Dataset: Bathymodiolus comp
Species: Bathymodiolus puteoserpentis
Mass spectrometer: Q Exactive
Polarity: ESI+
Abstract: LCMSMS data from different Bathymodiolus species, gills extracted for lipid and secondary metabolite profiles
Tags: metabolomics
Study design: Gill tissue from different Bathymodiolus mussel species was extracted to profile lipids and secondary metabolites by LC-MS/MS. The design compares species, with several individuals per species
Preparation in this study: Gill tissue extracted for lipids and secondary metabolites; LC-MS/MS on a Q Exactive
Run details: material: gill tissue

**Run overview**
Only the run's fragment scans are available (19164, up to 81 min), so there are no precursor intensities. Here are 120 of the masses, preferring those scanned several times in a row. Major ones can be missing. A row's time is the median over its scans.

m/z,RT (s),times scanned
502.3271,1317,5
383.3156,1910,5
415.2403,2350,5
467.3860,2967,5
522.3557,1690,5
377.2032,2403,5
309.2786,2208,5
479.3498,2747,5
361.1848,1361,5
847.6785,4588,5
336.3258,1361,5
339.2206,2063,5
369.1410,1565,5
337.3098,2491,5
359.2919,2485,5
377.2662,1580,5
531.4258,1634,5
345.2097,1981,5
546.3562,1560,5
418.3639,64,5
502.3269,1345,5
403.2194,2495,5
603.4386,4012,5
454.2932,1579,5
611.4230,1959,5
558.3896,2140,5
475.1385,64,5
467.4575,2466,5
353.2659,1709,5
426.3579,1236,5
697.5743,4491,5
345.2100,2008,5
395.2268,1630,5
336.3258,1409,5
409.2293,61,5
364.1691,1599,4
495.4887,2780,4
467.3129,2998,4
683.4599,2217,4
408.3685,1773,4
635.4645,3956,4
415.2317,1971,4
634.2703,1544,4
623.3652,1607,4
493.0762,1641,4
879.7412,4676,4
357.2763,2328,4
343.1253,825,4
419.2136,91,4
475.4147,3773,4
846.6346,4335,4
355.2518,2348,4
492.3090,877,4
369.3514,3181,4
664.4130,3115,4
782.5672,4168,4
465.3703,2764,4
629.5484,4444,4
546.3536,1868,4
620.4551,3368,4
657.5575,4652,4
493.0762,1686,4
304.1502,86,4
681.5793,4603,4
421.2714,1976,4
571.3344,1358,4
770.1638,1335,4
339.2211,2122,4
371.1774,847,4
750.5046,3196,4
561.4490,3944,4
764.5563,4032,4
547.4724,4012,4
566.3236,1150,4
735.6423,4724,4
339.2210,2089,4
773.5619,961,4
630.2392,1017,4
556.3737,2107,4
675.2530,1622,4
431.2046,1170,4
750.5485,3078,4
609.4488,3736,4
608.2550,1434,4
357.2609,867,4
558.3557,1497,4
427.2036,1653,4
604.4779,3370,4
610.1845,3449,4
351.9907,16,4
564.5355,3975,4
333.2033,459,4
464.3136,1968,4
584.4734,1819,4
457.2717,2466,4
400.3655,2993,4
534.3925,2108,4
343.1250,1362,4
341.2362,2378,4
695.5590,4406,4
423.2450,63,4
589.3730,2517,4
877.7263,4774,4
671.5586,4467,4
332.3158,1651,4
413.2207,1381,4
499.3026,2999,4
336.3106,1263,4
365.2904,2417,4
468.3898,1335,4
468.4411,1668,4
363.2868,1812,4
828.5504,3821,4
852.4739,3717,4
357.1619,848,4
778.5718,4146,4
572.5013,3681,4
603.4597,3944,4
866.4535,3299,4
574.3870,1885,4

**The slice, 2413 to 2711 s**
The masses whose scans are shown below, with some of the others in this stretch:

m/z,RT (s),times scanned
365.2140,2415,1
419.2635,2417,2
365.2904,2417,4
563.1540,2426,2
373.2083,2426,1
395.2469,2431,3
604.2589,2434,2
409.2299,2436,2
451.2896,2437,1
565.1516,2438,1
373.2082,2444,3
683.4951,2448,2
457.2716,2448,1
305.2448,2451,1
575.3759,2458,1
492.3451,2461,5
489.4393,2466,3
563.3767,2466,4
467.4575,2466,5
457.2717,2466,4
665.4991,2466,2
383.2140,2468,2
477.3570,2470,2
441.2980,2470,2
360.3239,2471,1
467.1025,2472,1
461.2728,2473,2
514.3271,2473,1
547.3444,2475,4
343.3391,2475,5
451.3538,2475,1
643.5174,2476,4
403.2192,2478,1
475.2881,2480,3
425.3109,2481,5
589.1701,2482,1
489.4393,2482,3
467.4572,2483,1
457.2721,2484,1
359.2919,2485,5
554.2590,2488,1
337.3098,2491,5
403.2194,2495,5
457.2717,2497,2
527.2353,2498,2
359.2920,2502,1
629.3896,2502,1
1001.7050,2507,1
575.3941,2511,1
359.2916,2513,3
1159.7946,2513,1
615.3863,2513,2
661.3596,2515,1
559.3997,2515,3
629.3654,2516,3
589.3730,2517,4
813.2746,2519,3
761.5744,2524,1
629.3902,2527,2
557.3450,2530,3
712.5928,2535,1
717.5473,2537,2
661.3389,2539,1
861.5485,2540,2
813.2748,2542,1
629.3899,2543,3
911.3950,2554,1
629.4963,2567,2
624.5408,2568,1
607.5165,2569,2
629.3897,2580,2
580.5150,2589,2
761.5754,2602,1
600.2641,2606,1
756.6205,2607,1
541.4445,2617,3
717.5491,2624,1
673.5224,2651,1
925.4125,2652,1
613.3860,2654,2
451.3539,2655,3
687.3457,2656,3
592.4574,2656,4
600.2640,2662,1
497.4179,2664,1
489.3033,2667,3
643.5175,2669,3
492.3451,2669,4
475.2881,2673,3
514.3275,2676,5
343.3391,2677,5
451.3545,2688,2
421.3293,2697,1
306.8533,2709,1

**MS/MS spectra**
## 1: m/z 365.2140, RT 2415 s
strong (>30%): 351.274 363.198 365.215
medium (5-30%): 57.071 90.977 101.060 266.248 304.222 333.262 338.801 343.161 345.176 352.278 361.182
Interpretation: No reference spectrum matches. No confident formula. By mass alone: 101.060 C5H9O2+.

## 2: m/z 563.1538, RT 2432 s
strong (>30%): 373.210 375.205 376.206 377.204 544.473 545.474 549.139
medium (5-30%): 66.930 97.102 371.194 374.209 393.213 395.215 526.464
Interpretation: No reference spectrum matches. No confident formula. By mass alone: 97.102 C7H13+.

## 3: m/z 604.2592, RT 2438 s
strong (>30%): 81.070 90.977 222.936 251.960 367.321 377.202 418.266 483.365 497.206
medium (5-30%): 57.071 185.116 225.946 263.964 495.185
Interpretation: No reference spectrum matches. No confident formula. By mass alone: 81.070 C6H9+, 57.071 C4H9+.

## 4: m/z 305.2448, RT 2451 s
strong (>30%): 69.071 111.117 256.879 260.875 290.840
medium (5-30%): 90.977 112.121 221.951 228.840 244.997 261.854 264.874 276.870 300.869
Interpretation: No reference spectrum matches. No confident formula. By mass alone: 111.117 C8H15+, 69.071 C5H9+.

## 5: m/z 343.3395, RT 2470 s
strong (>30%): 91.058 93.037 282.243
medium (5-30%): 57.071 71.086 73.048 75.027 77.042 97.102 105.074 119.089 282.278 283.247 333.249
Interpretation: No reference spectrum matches. No confident formula. By mass alone: 97.102 C7H13+, 71.086 C5H11+, 57.071 C4H9+.

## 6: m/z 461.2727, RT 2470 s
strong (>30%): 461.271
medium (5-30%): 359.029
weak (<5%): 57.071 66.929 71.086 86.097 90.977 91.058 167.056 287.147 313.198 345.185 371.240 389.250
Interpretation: Ion formula probably C21H42NaO9+. This spectrum alone may not be enough to confirm it.

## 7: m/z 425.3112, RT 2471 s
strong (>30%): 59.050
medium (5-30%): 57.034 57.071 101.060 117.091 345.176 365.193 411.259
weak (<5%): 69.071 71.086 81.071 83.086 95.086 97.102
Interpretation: [M+H]+ of C21H44O8; probably PPG (7), CC(O)COC(C)COC(C)COC(C)COC(C)COC(C)COC(C)CO or a near isomer. Likely class: Organooxygen compounds.
Possible structures for C21H44O8 [M+H]+ (probability):
PPG (7), CC(O)COC(C)COC(C)COC(C)COC(C)COC(C)COC(C)CO (0.33)
CC(O)COCC(C)OCC(C)OCC(C)OCC(C)OCC(C)OCC(C)O (0.06)
something else (0.61)
Peaks:
57.034 C3H5O+
57.071 C4H9+
59.050 C3H7O+
69.071 C5H9+
71.086 C5H11+
81.071 C6H9+
95.086 C7H11+
101.060 C5H9O2+
117.091 C6H13O2+

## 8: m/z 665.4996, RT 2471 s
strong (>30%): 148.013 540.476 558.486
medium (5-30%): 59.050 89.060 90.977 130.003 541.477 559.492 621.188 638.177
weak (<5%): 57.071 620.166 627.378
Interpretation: Likely formula C36H71N2O5P ([M+Na]+, ion C36H71N2NaO5P+). Another ion of the same compound would help confirm this.
Peaks:
57.071 C4H9+
59.050 C3H7O+
148.013 C2H8NNaO3P+
540.476 C34H63NNaO2+

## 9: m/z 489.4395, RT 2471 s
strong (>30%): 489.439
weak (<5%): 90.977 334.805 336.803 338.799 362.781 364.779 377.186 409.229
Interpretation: Composition C29H58N2NaO2+; not identified further. Another ion of the same compound would help confirm this.

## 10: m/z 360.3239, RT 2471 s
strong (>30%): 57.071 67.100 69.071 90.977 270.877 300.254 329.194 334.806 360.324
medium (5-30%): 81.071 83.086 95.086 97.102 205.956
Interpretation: Ion formula probably C22H43NNaO+. Another ion of the same compound would help confirm this.

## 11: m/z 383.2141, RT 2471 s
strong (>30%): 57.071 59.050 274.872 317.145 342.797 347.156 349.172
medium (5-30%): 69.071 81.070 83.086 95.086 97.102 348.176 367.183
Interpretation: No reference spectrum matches. No confident formula. By mass alone: 97.102 C7H13+, 95.086 C7H11+, 83.086 C6H11+, 81.070 C6H9+, 69.071 C5H9+.

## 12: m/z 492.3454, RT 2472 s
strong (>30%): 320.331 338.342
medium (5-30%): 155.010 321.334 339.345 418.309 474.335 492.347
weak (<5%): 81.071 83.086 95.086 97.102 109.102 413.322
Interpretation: Likely the lipid LPE O-20:2 (C25H50NO6P, [M+H]+).
Peaks:
95.086 C7H11+
155.010 C3H8O5P+
320.331 C22H42N+
338.342 C22H44NO+
418.309 C22H45NO4P+ (C3H6O2 lost)
474.335 C25H49NO5P+ (H2O lost)
492.347 C25H51NO6P+ (precursor)

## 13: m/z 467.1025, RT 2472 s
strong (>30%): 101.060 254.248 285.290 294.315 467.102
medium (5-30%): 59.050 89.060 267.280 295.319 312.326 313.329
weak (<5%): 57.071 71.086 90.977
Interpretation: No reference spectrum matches. No confident formula. By mass alone: 101.060 C5H9O2+, 89.060 C4H9O2+, 59.050 C3H7O+.

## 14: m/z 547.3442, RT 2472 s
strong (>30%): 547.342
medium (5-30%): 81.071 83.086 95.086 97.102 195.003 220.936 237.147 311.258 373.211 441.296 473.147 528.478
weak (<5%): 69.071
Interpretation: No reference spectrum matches. No confident formula. By mass alone: 97.102 C7H13+, 95.086 C7H11+, 83.086 C6H11+, 81.071 C6H9+, 69.071 C5H9+.

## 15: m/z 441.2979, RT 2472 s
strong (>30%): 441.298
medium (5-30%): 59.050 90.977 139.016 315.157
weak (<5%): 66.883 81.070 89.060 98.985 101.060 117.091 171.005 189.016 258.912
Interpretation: Tentatively Diisononyl phthalate, CC(C)CCCCCCOC(=O)c1ccccc1C(=O)OCCCCCCC(C)C or a related isomer (C26H42O4, [M+Na]+).
Peaks:
59.050 C3H7O+
81.070 C6H9+
101.060 C5H9O2+
117.091 C6H13O2+
189.016 C8H6NaO4+
315.157 C17H24NaO4+
441.298 C26H42NaO4+ (precursor)

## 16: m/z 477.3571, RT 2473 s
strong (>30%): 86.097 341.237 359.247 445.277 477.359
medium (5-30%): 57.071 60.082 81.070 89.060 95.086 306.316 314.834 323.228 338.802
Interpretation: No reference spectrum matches. No confident formula. By mass alone: 95.086 C7H11+, 89.060 C4H9O2+, 86.097 C5H12N+, 81.070 C6H9+, 60.082 C3H10N+. Often a marker: 86.097 (leucine or isoleucine immonium); isomers are possible.

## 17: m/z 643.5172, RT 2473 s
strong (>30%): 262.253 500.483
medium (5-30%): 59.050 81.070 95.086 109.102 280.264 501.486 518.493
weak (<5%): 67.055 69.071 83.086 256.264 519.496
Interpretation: Tentatively CCCCCCCCCC=CCCC=CC(O)C(COP(=O)(O)CCN)NC(=O)CCCCCCCCCCCCCCC or a related isomer (C36H71N2O5P, [M+H]+).
Possible structures for C36H71N2O5P [M+H]+ (probability):
CCCCCCCCCC=CCCC=CC(O)C(COP(=O)(O)CCN)NC(=O)CCCCCCCCCCCCCCC (0.38)
something else (0.62)
Peaks:
59.050 C3H7O+
67.055 C5H7+
69.071 C5H9+
81.070 C6H9+
83.086 C6H11+
95.086 C7H11+
109.102 C8H13+
262.253 C18H32N+
280.264 C18H34NO+
500.483 C34H62NO+
518.493 C34H64NO2+

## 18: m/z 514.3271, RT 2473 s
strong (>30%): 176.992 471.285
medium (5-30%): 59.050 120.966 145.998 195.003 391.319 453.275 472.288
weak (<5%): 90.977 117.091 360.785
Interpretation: Likely the lipid LPE O-20:2 (C25H50NO6P, [M+Na]+).
Peaks:
59.050 C3H7O+
145.998 C2H6NNaO3P+
176.992 C3H7NaO5P+
195.003 C3H9NaO6P+
391.319 C23H44NaO3+
453.275 C23H43NaO5P+ (C2H7NO lost)
471.285 C23H45NaO6P+ (C2H5N lost)

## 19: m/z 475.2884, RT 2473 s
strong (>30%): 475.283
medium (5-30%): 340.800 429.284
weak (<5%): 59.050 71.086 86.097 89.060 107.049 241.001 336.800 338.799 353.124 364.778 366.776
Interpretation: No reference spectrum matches. No confident formula. Neutral losses: CH2O2 to 429.284. By mass alone: 89.060 C4H9O2+, 86.097 C5H12N+, 71.086 C5H11+, 59.050 C3H7O+. Often a marker: 89.060 (polyethylene glycol unit), 86.097 (leucine or isoleucine immonium); isomers are possible.

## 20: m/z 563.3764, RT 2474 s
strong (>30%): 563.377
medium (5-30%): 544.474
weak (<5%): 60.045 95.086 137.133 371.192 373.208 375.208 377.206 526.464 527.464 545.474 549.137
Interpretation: Composition C27H56NaO10+; not identified further. Another ion of the same compound would help confirm this.

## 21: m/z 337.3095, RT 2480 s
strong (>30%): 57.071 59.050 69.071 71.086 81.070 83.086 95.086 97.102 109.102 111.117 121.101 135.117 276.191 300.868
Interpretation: Likely formula C22H40O2 ([M+H]+, ion C22H41O2+).
Peaks:
57.071 C4H9+
59.050 C3H7O+
69.071 C5H9+
71.086 C5H11+
81.070 C6H9+
83.086 C6H11+
95.086 C7H11+
97.102 C7H13+
109.102 C8H13+
111.117 C8H15+
121.101 C9H13+
135.117 C10H15+

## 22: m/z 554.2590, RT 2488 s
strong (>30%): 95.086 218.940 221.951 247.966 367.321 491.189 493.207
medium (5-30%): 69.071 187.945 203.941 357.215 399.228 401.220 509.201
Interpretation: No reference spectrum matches. No confident formula. By mass alone: 95.086 C7H11+, 69.071 C5H9+.

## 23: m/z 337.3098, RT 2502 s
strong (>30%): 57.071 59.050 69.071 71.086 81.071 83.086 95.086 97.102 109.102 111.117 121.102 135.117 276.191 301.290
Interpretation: Likely formula C22H40O2 ([M+H]+, ion C22H41O2+).
Peaks:
57.071 C4H9+
59.050 C3H7O+
69.071 C5H9+
71.086 C5H11+
81.071 C6H9+
83.086 C6H11+
95.086 C7H11+
97.102 C7H13+
109.102 C8H13+
111.117 C8H15+
121.102 C9H13+
135.117 C10H15+
301.290 C22H37+ (2 H2O lost)

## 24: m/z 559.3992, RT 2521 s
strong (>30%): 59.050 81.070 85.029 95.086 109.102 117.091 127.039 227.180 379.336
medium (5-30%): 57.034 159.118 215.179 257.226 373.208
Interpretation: Composition C34H55O6+; not identified further. Likely class: Steroids and steroid derivatives.
Peaks:
57.034 C3H5O+
59.050 C3H7O+
81.070 C6H9+
85.029 C4H5O2+
95.086 C7H11+
109.102 C8H13+
117.091 C6H13O2+
127.039 C6H7O3+
159.118 C12H15+
227.180 C17H23+
257.226 C19H29+
379.336 C28H43+

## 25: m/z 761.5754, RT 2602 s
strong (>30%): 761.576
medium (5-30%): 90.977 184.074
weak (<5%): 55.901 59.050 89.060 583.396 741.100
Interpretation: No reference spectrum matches. No confident formula. By mass alone: 89.060 C4H9O2+, 59.050 C3H7O+. Often a marker: 89.060 (polyethylene glycol unit); isomers are possible.

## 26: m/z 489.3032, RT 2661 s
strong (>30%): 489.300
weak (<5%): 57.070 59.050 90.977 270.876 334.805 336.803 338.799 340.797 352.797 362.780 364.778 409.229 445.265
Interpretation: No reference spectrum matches. No confident formula. By mass alone: 59.050 C3H7O+, 57.070 C4H9+.

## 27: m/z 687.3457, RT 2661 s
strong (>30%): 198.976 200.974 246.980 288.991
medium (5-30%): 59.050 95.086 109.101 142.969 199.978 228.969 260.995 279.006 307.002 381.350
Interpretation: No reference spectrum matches. No confident formula. By mass alone: 109.101 C8H13+, 95.086 C7H11+, 59.050 C3H7O+.

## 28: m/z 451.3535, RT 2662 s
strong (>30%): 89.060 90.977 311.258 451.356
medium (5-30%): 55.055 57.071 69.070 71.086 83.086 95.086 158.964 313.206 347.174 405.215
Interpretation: Ion formula probably C26H47N2O4+. This spectrum alone may not be enough to confirm it.
Peaks:
55.055 C4H7+
57.071 C4H9+
69.070 C5H9+
71.086 C5H11+
83.086 C6H11+
95.086 C7H11+
311.258 C19H35O3+
451.356 C26H47N2O4+ (precursor)

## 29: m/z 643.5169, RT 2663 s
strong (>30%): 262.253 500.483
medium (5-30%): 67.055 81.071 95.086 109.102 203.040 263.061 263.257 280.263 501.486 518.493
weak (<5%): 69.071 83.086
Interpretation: Tentatively CCCCCCCCCC=CCCC=CC(O)C(COP(=O)(O)CCN)NC(=O)CCCCCCCCCCCCCCC or a related isomer (C36H71N2O5P, [M+H]+). Likely class: Sphingolipids.
Possible structures for C36H71N2O5P [M+H]+ (probability):
CCCCCCCCCC=CCCC=CC(O)C(COP(=O)(O)CCN)NC(=O)CCCCCCCCCCCCCCC (0.38)
something else (0.62)
Peaks:
67.055 C5H7+
69.071 C5H9+
81.071 C6H9+
83.086 C6H11+
95.086 C7H11+
109.102 C8H13+
262.253 C18H32N+
500.483 C34H62NO+
518.493 C34H64NO2+

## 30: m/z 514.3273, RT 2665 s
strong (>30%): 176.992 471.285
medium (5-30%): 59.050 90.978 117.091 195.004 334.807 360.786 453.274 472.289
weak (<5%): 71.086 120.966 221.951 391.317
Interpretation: Tentatively the lipid LPE O-20:2 (C25H50NO6P, [M+Na]+).
Peaks:
59.050 C3H7O+
71.086 C5H11+
117.091 C6H13O2+
176.992 C3H7NaO5P+
195.004 C3H9NaO6P+
453.274 C23H43NaO5P+ (C2H7NO lost)
471.285 C23H45NaO6P+ (C2H5N lost)

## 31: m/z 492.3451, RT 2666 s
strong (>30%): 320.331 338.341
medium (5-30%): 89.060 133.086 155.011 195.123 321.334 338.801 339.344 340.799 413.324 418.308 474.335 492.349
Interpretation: Composition C25H51NO6P+; not identified further.

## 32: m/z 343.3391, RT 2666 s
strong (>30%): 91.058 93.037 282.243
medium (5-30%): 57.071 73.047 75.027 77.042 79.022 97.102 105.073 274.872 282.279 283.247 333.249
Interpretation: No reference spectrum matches. No confident formula. By mass alone: 97.102 C7H13+, 57.071 C4H9+.

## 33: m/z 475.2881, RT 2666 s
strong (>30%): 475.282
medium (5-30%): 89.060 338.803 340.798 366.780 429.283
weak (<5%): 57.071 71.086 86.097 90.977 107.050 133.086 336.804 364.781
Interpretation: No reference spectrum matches. No confident formula. Neutral losses: CH2O2 to 429.283. By mass alone: 133.086 C6H13O3+, 107.050 C7H7O+, 89.060 C4H9O2+, 86.097 C5H12N+, 71.086 C5H11+. Often a marker: 133.086 (polyethylene glycol unit), 89.060 (polyethylene glycol unit), 86.097 (leucine or isoleucine immonium); isomers are possible.

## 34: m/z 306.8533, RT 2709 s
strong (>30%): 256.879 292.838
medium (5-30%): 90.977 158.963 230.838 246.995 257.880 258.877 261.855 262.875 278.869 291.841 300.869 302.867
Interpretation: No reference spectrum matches. No confident formula.

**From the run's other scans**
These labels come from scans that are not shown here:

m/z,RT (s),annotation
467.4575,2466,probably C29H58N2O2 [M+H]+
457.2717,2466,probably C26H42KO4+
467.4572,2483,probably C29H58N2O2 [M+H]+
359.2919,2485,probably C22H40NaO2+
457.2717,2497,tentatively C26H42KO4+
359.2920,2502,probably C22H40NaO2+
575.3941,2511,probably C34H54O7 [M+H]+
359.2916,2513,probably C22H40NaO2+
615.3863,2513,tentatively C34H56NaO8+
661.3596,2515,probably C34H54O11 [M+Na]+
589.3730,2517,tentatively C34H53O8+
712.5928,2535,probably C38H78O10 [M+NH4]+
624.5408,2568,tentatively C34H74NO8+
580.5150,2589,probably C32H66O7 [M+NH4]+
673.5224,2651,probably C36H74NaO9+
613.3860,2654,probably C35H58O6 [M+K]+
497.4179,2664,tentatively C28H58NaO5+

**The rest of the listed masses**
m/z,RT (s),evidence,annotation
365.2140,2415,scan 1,unassigned
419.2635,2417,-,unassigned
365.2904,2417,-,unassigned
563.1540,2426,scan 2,unassigned
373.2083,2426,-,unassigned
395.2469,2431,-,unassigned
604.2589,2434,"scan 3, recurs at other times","unassigned (perhaps background, or a peak's tail)"
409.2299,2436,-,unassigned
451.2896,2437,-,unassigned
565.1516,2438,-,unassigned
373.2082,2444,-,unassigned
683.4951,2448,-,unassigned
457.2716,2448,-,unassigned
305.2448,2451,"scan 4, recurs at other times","unassigned (perhaps background, or a peak's tail)"
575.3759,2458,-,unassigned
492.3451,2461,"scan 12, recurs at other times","likely LPE O-20:2, C25H50NO6P [M+H]+ (perhaps background, or a peak's tail)"
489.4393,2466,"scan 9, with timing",probably [M+Na]+ of the molecule that gives 467.4575 (C29H58N2O2)
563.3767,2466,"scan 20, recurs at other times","probably C27H56NaO10+ (perhaps background, or a peak's tail)"
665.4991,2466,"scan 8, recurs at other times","probably C36H71N2O5P [M+Na]+ (perhaps background, or a peak's tail)"
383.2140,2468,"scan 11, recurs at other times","unassigned (perhaps background, or a peak's tail)"
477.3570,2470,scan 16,unassigned
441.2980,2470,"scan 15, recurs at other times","tentatively Diisononyl phthalate or an isomer, C26H42O4 [M+Na]+, usually a lab contaminant (perhaps background, or a peak's tail)"
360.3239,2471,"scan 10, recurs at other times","tentatively C22H43NNaO+ (perhaps background, or a peak's tail)"
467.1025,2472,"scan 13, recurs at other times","unassigned (perhaps background, or a peak's tail)"
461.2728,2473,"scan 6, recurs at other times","tentatively C21H42NaO9+ (perhaps background, or a peak's tail)"
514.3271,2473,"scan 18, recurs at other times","likely LPE O-20:2, C25H50NO6P [M+Na]+ (perhaps background, or a peak's tail)"
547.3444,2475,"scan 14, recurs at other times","unassigned (perhaps background, or a peak's tail)"
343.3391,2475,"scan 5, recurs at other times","unassigned (perhaps background, or a peak's tail)"
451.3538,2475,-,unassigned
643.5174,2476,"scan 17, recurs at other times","tentatively CCCCCCCCCC=CCCC=CC(O)C(COP(=O)(O)CCN)NC(=O)CCCCCCCCCCCCCCC or an isomer, C36H71N2O5P [M+H]+ (perhaps background, or a peak's tail)"
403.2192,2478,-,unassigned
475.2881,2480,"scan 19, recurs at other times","unassigned (perhaps background, or a peak's tail)"
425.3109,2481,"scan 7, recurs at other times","likely PPG (7) or an isomer, C21H44O8 [M+H]+, usually a lab contaminant (perhaps background, or a peak's tail)"
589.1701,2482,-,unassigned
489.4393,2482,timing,probably [M+Na]+ of the molecule that gives 467.4572 (C29H58N2O2)
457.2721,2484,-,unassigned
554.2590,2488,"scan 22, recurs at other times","unassigned (perhaps background, or a peak's tail)"
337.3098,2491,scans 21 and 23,probably C22H40O2 [M+H]+
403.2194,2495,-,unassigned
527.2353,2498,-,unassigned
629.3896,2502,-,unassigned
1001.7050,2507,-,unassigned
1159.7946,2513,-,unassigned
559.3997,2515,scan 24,C34H55O6+
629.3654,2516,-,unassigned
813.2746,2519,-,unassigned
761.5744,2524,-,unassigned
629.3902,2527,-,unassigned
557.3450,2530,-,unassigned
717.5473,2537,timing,probably [M+Na]+ of the molecule that gives 712.5928 (C38H78O10)
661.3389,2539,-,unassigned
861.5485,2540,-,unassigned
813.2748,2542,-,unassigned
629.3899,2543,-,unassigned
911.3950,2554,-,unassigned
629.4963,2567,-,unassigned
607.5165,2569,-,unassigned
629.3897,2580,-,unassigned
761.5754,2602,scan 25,unassigned
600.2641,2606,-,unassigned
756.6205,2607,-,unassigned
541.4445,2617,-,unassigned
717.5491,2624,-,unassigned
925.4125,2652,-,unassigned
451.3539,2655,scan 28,tentatively C26H47N2O4+
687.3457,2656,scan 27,unassigned
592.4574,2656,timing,probably [M+NH4]+ of the molecule that gives 613.3860 (C35H58O6)
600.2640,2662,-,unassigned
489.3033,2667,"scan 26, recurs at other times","unassigned (perhaps background, or a peak's tail)"
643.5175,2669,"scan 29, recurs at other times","tentatively CCCCCCCCCC=CCCC=CC(O)C(COP(=O)(O)CCN)NC(=O)CCCCCCCCCCCCCCC or an isomer, C36H71N2O5P [M+H]+ (perhaps background, or a peak's tail)"
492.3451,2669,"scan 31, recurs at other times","probably C25H51NO6P+ (perhaps background, or a peak's tail)"
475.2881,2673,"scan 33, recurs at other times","unassigned (perhaps background, or a peak's tail)"
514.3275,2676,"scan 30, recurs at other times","tentatively LPE O-20:2, C25H50NO6P [M+Na]+ (perhaps background, or a peak's tail)"
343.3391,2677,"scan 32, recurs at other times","unassigned (perhaps background, or a peak's tail)"
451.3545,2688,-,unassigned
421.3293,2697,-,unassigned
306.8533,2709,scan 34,unassigned

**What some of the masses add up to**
- At 2466 s, 2 masses probably come from one molecule, C29H58N2O2: 467.4575 [M+H]+ and 489.4393 [M+Na]+.
- At 2483 s, 2 masses probably come from one molecule, C29H58N2O2: 467.4572 [M+H]+ and 489.4393 [M+Na]+.
- At 2535 s, 2 masses probably come from one molecule, C38H78O10: 712.5928 [M+NH4]+ and 717.5473 [M+Na]+.
- At 2654 s, 2 masses probably come from one molecule, C35H58O6: 613.3860 [M+K]+ and 592.4574 [M+NH4]+.